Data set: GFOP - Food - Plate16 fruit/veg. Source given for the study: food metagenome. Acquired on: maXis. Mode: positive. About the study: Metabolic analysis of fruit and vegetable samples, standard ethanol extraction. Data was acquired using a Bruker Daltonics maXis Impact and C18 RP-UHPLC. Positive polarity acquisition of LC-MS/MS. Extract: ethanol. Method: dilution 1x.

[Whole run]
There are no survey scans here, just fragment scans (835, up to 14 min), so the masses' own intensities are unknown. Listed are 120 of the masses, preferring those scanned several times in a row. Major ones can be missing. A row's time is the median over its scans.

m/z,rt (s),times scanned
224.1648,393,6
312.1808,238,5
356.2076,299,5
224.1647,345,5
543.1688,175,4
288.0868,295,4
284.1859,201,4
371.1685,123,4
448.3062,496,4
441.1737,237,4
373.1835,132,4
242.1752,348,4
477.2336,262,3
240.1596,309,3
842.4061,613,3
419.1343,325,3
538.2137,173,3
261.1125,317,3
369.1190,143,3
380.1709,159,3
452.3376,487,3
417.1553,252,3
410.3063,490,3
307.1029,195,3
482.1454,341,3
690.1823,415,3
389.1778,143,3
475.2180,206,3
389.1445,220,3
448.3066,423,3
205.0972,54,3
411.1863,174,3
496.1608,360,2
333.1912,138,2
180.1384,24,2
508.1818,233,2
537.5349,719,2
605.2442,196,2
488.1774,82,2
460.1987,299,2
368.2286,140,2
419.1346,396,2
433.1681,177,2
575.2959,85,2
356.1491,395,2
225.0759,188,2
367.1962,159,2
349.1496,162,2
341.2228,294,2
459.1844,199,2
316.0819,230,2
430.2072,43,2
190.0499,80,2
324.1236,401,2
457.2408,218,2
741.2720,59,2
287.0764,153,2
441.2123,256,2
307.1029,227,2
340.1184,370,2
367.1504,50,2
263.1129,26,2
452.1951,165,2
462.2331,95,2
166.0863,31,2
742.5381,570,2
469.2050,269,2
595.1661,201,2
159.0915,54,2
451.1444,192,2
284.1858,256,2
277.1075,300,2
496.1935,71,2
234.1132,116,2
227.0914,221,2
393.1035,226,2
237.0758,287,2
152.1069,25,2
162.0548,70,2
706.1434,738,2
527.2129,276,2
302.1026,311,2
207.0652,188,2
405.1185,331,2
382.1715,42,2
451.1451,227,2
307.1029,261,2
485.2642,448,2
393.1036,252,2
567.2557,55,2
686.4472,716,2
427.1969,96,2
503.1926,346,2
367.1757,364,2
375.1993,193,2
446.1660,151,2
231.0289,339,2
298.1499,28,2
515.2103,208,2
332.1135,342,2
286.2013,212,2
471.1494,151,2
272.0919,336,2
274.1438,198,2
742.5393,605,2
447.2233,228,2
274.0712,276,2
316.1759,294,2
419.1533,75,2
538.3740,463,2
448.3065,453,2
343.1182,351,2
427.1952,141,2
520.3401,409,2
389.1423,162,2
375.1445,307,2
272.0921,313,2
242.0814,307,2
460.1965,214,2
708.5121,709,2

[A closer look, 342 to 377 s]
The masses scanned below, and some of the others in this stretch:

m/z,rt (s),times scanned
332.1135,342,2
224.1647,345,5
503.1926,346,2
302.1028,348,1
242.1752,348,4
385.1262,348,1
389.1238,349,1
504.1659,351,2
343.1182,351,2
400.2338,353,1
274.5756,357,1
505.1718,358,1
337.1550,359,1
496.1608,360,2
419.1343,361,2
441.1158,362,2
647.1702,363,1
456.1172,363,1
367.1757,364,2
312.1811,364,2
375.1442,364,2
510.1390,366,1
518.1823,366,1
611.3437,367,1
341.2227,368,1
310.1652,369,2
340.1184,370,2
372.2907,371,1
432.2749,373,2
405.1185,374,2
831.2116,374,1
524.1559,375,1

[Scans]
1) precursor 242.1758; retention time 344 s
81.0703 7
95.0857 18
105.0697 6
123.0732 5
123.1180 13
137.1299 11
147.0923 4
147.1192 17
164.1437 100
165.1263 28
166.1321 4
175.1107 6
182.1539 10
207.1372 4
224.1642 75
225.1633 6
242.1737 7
Ion formula C13H24NO3+; adduct and structure open.
Annotated peaks:
  81.0703 C6H9+
  95.0857 C7H11+
  105.0697 C8H9+
  164.1437 C11H18N+
  165.1263 C11H17O+
  175.1107 C12H15O+
  182.1539 C11H20NO+
  207.1372 C13H19O2+
  224.1642 C13H22NO2+
  242.1737 C13H24NO3+ precursor

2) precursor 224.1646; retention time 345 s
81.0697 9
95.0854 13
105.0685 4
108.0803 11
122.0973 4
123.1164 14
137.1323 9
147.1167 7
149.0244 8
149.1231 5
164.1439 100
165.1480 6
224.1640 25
Ion C13H22NO2+, likely [M+H]+ of C13H21NO2; structure open.
Annotated peaks:
  81.0697 C6H9+
  95.0854 C7H11+
  108.0803 C7H10N+
  122.0973 C8H12N+
  123.1164 C9H15+
  137.1323 C10H17+
  147.1167 C11H15+
  164.1439 C11H18N+
  224.1640 C13H22NO2+ precursor

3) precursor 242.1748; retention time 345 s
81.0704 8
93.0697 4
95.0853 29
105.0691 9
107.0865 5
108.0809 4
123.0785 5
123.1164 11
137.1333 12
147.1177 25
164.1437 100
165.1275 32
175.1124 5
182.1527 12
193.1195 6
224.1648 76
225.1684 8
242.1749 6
Ion formula C13H24NO3+; adduct and structure open.
Annotated peaks:
  81.0704 C6H9+
  93.0697 C7H9+
  95.0853 C7H11+
  105.0691 C8H9+
  108.0809 C7H10N+
  123.1164 C9H15+
  137.1333 C10H17+
  164.1437 C11H18N+
  165.1275 C11H17O+
  175.1124 C12H15O+
  224.1648 C13H22NO2+
  242.1749 C13H24NO3+ precursor

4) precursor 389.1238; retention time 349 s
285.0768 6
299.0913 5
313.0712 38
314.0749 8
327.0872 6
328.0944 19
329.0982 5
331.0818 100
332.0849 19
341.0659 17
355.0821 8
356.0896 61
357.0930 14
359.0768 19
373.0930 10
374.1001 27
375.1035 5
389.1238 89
Formula C20H20O8, ion [M+H]+. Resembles Artemetin (COc1ccc(-c2oc3cc(OC)c(OC)c(O)c3c(=O)c2OC)cc1OC) but not peak for peak; possibly an isomer. Class: Phenylpropanoids and polyketides > Flavonoids.
Annotated peaks:
  299.0913 C17H15O5+
  313.0712 C17H13O6+
  327.0872 C18H15O6+
  328.0944 C18H16O6+•
  331.0818 C17H15O7+
  341.0659 C18H13O7+
  355.0821 C19H15O7+
  356.0896 C19H16O7+•
  359.0768 C18H15O8+
  374.1001 C19H18O8+•
  389.1238 C20H21O8+ precursor

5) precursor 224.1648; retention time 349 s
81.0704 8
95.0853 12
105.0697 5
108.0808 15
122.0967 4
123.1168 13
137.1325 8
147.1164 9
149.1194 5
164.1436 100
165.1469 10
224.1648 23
Ion formula C13H22NO2+; adduct and structure open.
Annotated peaks:
  81.0704 C6H9+
  95.0853 C7H11+
  105.0697 C8H9+
  108.0808 C7H10N+
  122.0967 C8H12N+
  123.1168 C9H15+
  137.1325 C10H17+
  147.1164 C11H15+
  164.1436 C11H18N+
  224.1648 C13H22NO2+ precursor

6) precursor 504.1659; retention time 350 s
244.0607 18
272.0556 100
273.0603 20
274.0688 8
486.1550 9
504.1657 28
The ion is best explained as C28H26NO8+.
Annotated peaks:
  244.0607 C13H10NO4+
  272.0556 C14H10NO5+
  486.1550 C28H24NO7+
  504.1657 C28H26NO8+ precursor

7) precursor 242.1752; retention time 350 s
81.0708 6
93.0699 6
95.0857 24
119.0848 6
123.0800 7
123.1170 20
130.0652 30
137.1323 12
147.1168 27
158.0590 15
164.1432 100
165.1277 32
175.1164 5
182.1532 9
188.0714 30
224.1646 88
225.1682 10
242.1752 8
Ion C13H24NO3+, likely [M+H]+ of C13H23NO3; structure open.
Annotated peaks:
  81.0708 C6H9+
  93.0699 C7H9+
  95.0857 C7H11+
  119.0848 C9H11+
  123.0800 C8H11O+
  123.1170 C9H15+
  130.0652 C9H8N+
  137.1323 C10H17+
  147.1168 C11H15+
  164.1432 C11H18N+
  165.1277 C11H17O+
  182.1532 C11H20NO+
  224.1646 C13H22NO2+
  242.1752 C13H24NO3+ precursor

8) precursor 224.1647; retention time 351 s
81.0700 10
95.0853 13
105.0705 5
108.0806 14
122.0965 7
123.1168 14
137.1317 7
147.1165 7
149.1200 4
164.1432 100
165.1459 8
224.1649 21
Elutes with scan 7, and the two masses fit one molecule, C13H23NO3, as [M+H]+ there and [M+H-H2O]+ here. So this ion is probably C13H22NO2+.
Annotated peaks:
  81.0700 C6H9+
  95.0853 C7H11+
  105.0705 C8H9+
  108.0806 C7H10N+
  122.0965 C8H12N+
  123.1168 C9H15+
  137.1317 C10H17+
  147.1165 C11H15+
  164.1432 C11H18N+
  224.1649 C13H22NO2+ precursor

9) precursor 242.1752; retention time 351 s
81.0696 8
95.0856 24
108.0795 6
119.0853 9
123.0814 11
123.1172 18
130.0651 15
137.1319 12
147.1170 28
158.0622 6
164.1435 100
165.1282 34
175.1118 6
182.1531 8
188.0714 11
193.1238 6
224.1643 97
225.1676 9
Ion formula C13H24NO3+; adduct and structure open.
Annotated peaks:
  81.0696 C6H9+
  95.0856 C7H11+
  119.0853 C9H11+
  123.1172 C9H15+
  130.0651 C9H8N+
  137.1319 C10H17+
  147.1170 C11H15+
  164.1435 C11H18N+
  165.1282 C11H17O+
  175.1118 C12H15O+
  182.1531 C11H20NO+
  224.1643 C13H22NO2+

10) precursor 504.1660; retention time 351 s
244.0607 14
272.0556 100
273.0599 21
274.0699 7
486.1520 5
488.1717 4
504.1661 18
Formula only (level 4): C28H25NO8, [M+H]+.
Annotated peaks:
  244.0607 C13H10NO4+
  272.0556 C14H10NO5+
  274.0699 C14H12NO5+
  504.1661 C28H26NO8+ precursor

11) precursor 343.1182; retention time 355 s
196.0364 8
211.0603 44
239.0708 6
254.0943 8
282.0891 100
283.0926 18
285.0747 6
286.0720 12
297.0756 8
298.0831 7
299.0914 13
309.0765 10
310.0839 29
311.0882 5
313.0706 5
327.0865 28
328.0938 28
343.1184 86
Level 3: C19H18O6 | [M+H]+ | Tetramethylkaempferol or isomer | COc1ccc(-c2oc3cc(OC)cc(OC)c3c(=O)c2OC)cc1. Compound class: Phenylpropanoids and polyketides / Flavonoids.
Annotated peaks:
  239.0708 C15H11O3+
  282.0891 C17H14O4+•
  285.0747 C16H13O5+
  297.0756 C17H13O5+
  299.0914 C17H15O5+
  309.0765 C18H13O5+
  310.0839 C18H14O5+•
  313.0706 C17H13O6+
  327.0865 C18H15O6+
  328.0938 C18H16O6+•
  343.1184 C19H19O6+ precursor

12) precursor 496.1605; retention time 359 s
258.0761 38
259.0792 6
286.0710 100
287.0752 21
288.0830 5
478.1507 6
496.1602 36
Best ion formula, uncertain: C26H26NO9+.
Annotated peaks:
  258.0761 C14H12NO4+
  286.0710 C15H12NO5+
  478.1507 C26H24NO8+
  496.1602 C26H26NO9+ precursor

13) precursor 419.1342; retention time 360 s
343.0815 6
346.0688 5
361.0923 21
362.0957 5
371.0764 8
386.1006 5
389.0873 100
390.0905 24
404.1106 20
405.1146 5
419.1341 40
Ion formula C21H23O9+; adduct and structure open. Likely class: Flavonoids.
Annotated peaks:
  343.0815 C18H15O7+
  361.0923 C18H17O8+
  371.0764 C19H15O8+
  389.0873 C19H17O9+
  404.1106 C20H20O9+•
  419.1341 C21H23O9+ precursor

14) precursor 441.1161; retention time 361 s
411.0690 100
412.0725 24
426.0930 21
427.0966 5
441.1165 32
Ion C21H22NaO9+, likely [M+Na]+ of C21H22O9; structure open. Likely class: Flavonoids.
Annotated peaks:
  411.0690 C19H16NaO9+
  426.0930 C20H19NaO9+•
  441.1165 C21H22NaO9+ precursor
Candidates for C21H22O9 [M+Na]+, with the chance of each:
  Natsudaidain, COc1ccc(-c2oc3c(OC)c(OC)c(OC)c(OC)c3c(=O)c2O)cc1OC 16%
  Gardenin A, COc1cc(-c2cc(=O)c3c(O)c(OC)c(OC)c(OC)c3o2)cc(OC)c1OC 4%
  COc1ccc(-c2oc3c(OC)c(OC)c(OC)c(O)c3c(=O)c2OC)cc1OC 4%
  none of these 76%

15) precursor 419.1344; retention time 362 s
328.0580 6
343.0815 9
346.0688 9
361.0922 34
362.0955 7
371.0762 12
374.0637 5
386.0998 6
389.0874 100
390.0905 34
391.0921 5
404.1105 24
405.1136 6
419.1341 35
Elutes with scan 14, and together they fit one molecule, C21H22O9, as [M+Na]+ there and [M+H]+ here. Tentatively 7-Hydroxy-3,3',4',5,6,8-hexamethoxyflavone, COc1ccc(-c2oc3c(OC)c(O)c(OC)c(OC)c3c(=O)c2OC)cc1OC or a related isomer (C21H22O9, [M+H]+). Likely class: Flavonoids.
Annotated peaks:
  343.0815 C18H15O7+
  361.0922 C18H17O8+
  371.0762 C19H15O8+
  389.0874 C19H17O9+
  404.1105 C20H20O9+•
  419.1341 C21H23O9+ precursor

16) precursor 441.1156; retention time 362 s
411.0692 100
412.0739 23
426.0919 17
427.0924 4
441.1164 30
Comes out with scan 15, and the two masses fit one molecule, C21H22O9, as [M+H]+ there and [M+Na]+ here. So this ion is probably C21H22NaO9+.
Annotated peaks:
  411.0692 C19H16NaO9+
  426.0919 C20H19NaO9+•
  441.1164 C21H22NaO9+ precursor
Candidates for C21H22O9 [M+Na]+, with the chance of each:
  Natsudaidain, COc1ccc(-c2oc3c(OC)c(OC)c(OC)c(OC)c3c(=O)c2O)cc1OC 16%
  Gardenin A, COc1cc(-c2cc(=O)c3c(O)c(OC)c(OC)c(OC)c3o2)cc(OC)c1OC 4%
  COc1ccc(-c2oc3c(OC)c(OC)c(OC)c(O)c3c(=O)c2OC)cc1OC 4%
  none of these 76%

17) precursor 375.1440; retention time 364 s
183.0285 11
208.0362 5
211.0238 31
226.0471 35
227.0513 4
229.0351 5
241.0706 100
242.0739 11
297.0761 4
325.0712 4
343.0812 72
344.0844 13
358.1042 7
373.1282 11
Ion C20H23O7+, likely [M+H]+ of C20H22O7; structure open.
Annotated peaks:
  183.0285 C8H7O5+
  211.0238 C9H7O6+
  226.0471 C10H10O6+•
  229.0351 C9H9O7+
  241.0706 C11H13O6+
  297.0761 C17H13O5+
Candidates for C20H22O7 [M+H]+, with the chance of each:
  5,6,7,8,4'-Pentamethoxyflavanone, COc1ccc(C2CC(=O)c3c(OC)c(OC)c(OC)c(OC)c3O2)cc1 31%
  none of these 69%

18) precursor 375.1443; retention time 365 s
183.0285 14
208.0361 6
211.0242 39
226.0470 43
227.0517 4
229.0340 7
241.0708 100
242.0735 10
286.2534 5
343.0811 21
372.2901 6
Ion C20H23O7+, likely [M+H]+ of C20H22O7; structure open.
Annotated peaks:
  183.0285 C8H7O5+
  211.0242 C9H7O6+
  226.0470 C10H10O6+•
  229.0340 C9H9O7+
  241.0708 C11H13O6+
Candidates for C20H22O7 [M+H]+, with the chance of each:
  5,6,7,8,4'-Pentamethoxyflavanone, COc1ccc(C2CC(=O)c3c(OC)c(OC)c(OC)c(OC)c3O2)cc1 31%
  none of these 69%

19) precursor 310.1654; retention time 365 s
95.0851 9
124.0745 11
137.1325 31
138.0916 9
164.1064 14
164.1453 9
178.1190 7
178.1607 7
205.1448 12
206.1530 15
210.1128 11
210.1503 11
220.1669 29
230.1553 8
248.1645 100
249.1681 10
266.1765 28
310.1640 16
Best ion formula, uncertain: C16H24NO5+.
Annotated peaks:
  95.0851 C7H11+
  137.1325 C10H17+
  138.0916 C8H12NO+
  164.1064 C10H14NO+
  206.1530 C13H20NO+
  210.1128 C11H16NO3+
  248.1645 C15H22NO2+
  310.1640 C16H24NO5+ precursor

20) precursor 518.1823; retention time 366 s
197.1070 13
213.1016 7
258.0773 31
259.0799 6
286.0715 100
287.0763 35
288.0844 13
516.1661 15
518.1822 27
Unassigned.

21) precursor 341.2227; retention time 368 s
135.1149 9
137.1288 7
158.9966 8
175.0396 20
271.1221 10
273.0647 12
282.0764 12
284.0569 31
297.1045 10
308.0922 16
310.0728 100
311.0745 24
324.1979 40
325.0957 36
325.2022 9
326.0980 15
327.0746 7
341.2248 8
Ion formula C21H29N2O2+; adduct and structure open. A better scan would help confirm this.

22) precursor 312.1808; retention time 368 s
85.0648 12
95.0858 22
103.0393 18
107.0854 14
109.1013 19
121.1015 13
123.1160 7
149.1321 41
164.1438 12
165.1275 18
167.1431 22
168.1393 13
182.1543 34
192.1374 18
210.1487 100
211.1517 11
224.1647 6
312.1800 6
Ion C16H26NO5+, likely [M+H]+ of C16H25NO5; structure open.
Annotated peaks:
  85.0648 C5H9O+
  95.0858 C7H11+
  103.0393 C4H7O3+
  107.0854 C8H11+
  109.1013 C8H13+
  121.1015 C9H13+
  123.1160 C9H15+
  149.1321 C11H17+
  164.1438 C11H18N+
  165.1275 C11H17O+
  167.1431 C11H19O+
  182.1543 C11H20NO+
  192.1374 C12H18NO+
  210.1487 C12H20NO2+
  224.1647 C13H22NO2+
  312.1800 C16H26NO5+ precursor

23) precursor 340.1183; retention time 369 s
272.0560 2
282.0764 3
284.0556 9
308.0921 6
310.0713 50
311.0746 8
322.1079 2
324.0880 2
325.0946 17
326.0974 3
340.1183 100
Ion C19H18NO5+, likely [M+H]+ of C19H17NO5; structure open. Likely class: Quinolines and derivatives.
Annotated peaks:
  272.0560 C14H10NO5+
  282.0764 C16H12NO4+
  284.0556 C15H10NO5+
  308.0921 C18H14NO4+
  310.0713 C17H12NO5+
  322.1079 C19H16NO4+
  325.0946 C18H15NO5+•
  340.1183 C19H18NO5+ precursor
Candidates for C19H17NO5 [M+H]+, with the chance of each:
  COc1c(O)ccc2c(=O)c3c(O)cc4c(c3[nH]c12)C=CC(C)(C)O4 20%
  Citracridone III, Cn1c2c(O)c(O)ccc2c(=O)c2c(O)cc3c(c21)C=CC(C)(C)O3 5%
  none of these 75%

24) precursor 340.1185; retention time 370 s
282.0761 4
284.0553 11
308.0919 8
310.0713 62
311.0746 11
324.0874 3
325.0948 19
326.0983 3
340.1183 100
Ion C19H18NO5+, likely [M+H]+ of C19H17NO5; structure open. Likely class: Quinolines and derivatives.
Annotated peaks:
  282.0761 C16H12NO4+
  284.0553 C15H10NO5+
  308.0919 C18H14NO4+
  310.0713 C17H12NO5+
  324.0874 C18H14NO5+
  325.0948 C18H15NO5+•
  340.1183 C19H18NO5+ precursor
Candidates for C19H17NO5 [M+H]+, with the chance of each:
  COc1c(O)ccc2c(=O)c3c(O)cc4c(c3[nH]c12)C=CC(C)(C)O4 20%
  Citracridone III, Cn1c2c(O)c(O)ccc2c(=O)c2c(O)cc3c(c21)C=CC(C)(C)O3 5%
  none of these 75%

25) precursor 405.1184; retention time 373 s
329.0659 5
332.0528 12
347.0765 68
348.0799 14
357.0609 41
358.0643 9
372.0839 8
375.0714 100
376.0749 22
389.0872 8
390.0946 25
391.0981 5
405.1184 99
Ion C20H21O9+, likely [M+H]+ of C20H20O9; structure open. Likely class: Flavonoids.
Annotated peaks:
  329.0659 C17H13O7+
  332.0528 C16H12O8+•
  347.0765 C17H15O8+
  357.0609 C18H13O8+
  375.0714 C18H15O9+
  389.0872 C19H17O9+
  390.0946 C19H18O9+•
  405.1184 C20H21O9+ precursor

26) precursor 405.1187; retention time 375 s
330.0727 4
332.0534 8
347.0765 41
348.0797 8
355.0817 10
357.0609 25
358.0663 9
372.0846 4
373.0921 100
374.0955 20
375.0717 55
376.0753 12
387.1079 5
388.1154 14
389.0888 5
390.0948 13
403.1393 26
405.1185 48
Ion C20H21O9+, likely [M+H]+ of C20H20O9; structure open. Likely class: Flavonoids.
Annotated peaks:
  347.0765 C17H15O8+
  355.0817 C19H15O7+
  357.0609 C18H13O8+
  373.0921 C19H17O8+
  375.0717 C18H15O9+
  387.1079 C20H19O8+
  388.1154 C20H20O8+•
  390.0948 C19H18O9+•
  405.1185 C20H21O9+ precursor

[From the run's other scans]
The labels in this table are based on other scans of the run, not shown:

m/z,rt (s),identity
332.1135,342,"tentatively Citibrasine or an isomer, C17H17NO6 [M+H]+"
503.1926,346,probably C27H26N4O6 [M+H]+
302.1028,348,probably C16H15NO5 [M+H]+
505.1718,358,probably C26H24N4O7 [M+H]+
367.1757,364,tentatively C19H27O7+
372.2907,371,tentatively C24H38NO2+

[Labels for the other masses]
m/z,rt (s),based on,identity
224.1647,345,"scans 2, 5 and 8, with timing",probably [M+H-H2O]+ of the molecule that gives 242.1752 (C13H23NO3)
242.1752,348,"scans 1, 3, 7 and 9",probably C13H23NO3 [M+H]+
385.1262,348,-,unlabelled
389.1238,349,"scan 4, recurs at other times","tentatively Artemetin or an isomer, C20H20O8 [M+H]+ (perhaps background, or a peak's tail)"
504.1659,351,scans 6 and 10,probably C28H25NO8 [M+H]+
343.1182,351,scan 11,"tentatively Tetramethylkaempferol or an isomer, C19H18O6 [M+H]+"
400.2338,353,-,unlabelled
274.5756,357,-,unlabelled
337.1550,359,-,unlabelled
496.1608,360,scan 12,tentatively C26H26NO9+
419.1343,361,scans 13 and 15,"tentatively 7-Hydroxy-3,3',4',5,6,8-hexamethoxyflavone or an isomer, C21H22O9 [M+H]+"
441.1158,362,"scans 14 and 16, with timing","probably [M+Na]+ of the molecule that gives 419.1343 (tentatively 7-Hydroxy-3,3',4',5,6,8-hexamethoxyflavone or an isomer)"
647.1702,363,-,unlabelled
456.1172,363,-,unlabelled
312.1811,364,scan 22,probably C16H25NO5 [M+H]+
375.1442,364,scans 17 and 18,probably C20H22O7 [M+H]+
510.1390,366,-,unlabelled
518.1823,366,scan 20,unlabelled
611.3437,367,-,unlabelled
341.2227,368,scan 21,probably C21H29N2O2+
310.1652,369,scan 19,tentatively C16H24NO5+
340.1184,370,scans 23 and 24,probably C19H17NO5 [M+H]+
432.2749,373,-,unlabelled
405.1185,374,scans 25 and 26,probably C20H20O9 [M+H]+
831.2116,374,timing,probably [2M+Na]+ of the molecule that gives 405.1185 (C20H20O9)
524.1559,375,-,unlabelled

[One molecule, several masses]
- At 348 s, 2 masses probably come from one molecule, C13H23NO3: 242.1752 [M+H]+ and 224.1647 [M+H-H2O]+.
- At 361 s, 2 masses probably come from one molecule, tentatively 7-Hydroxy-3,3',4',5,6,8-hexamethoxyflavone or an isomer (C21H22O9): 419.1343 [M+H]+ and 441.1158 [M+Na]+.
- At 374 s, 2 masses probably come from one molecule, C20H20O9: 405.1185 [M+H]+ and 831.2116 [2M+Na]+.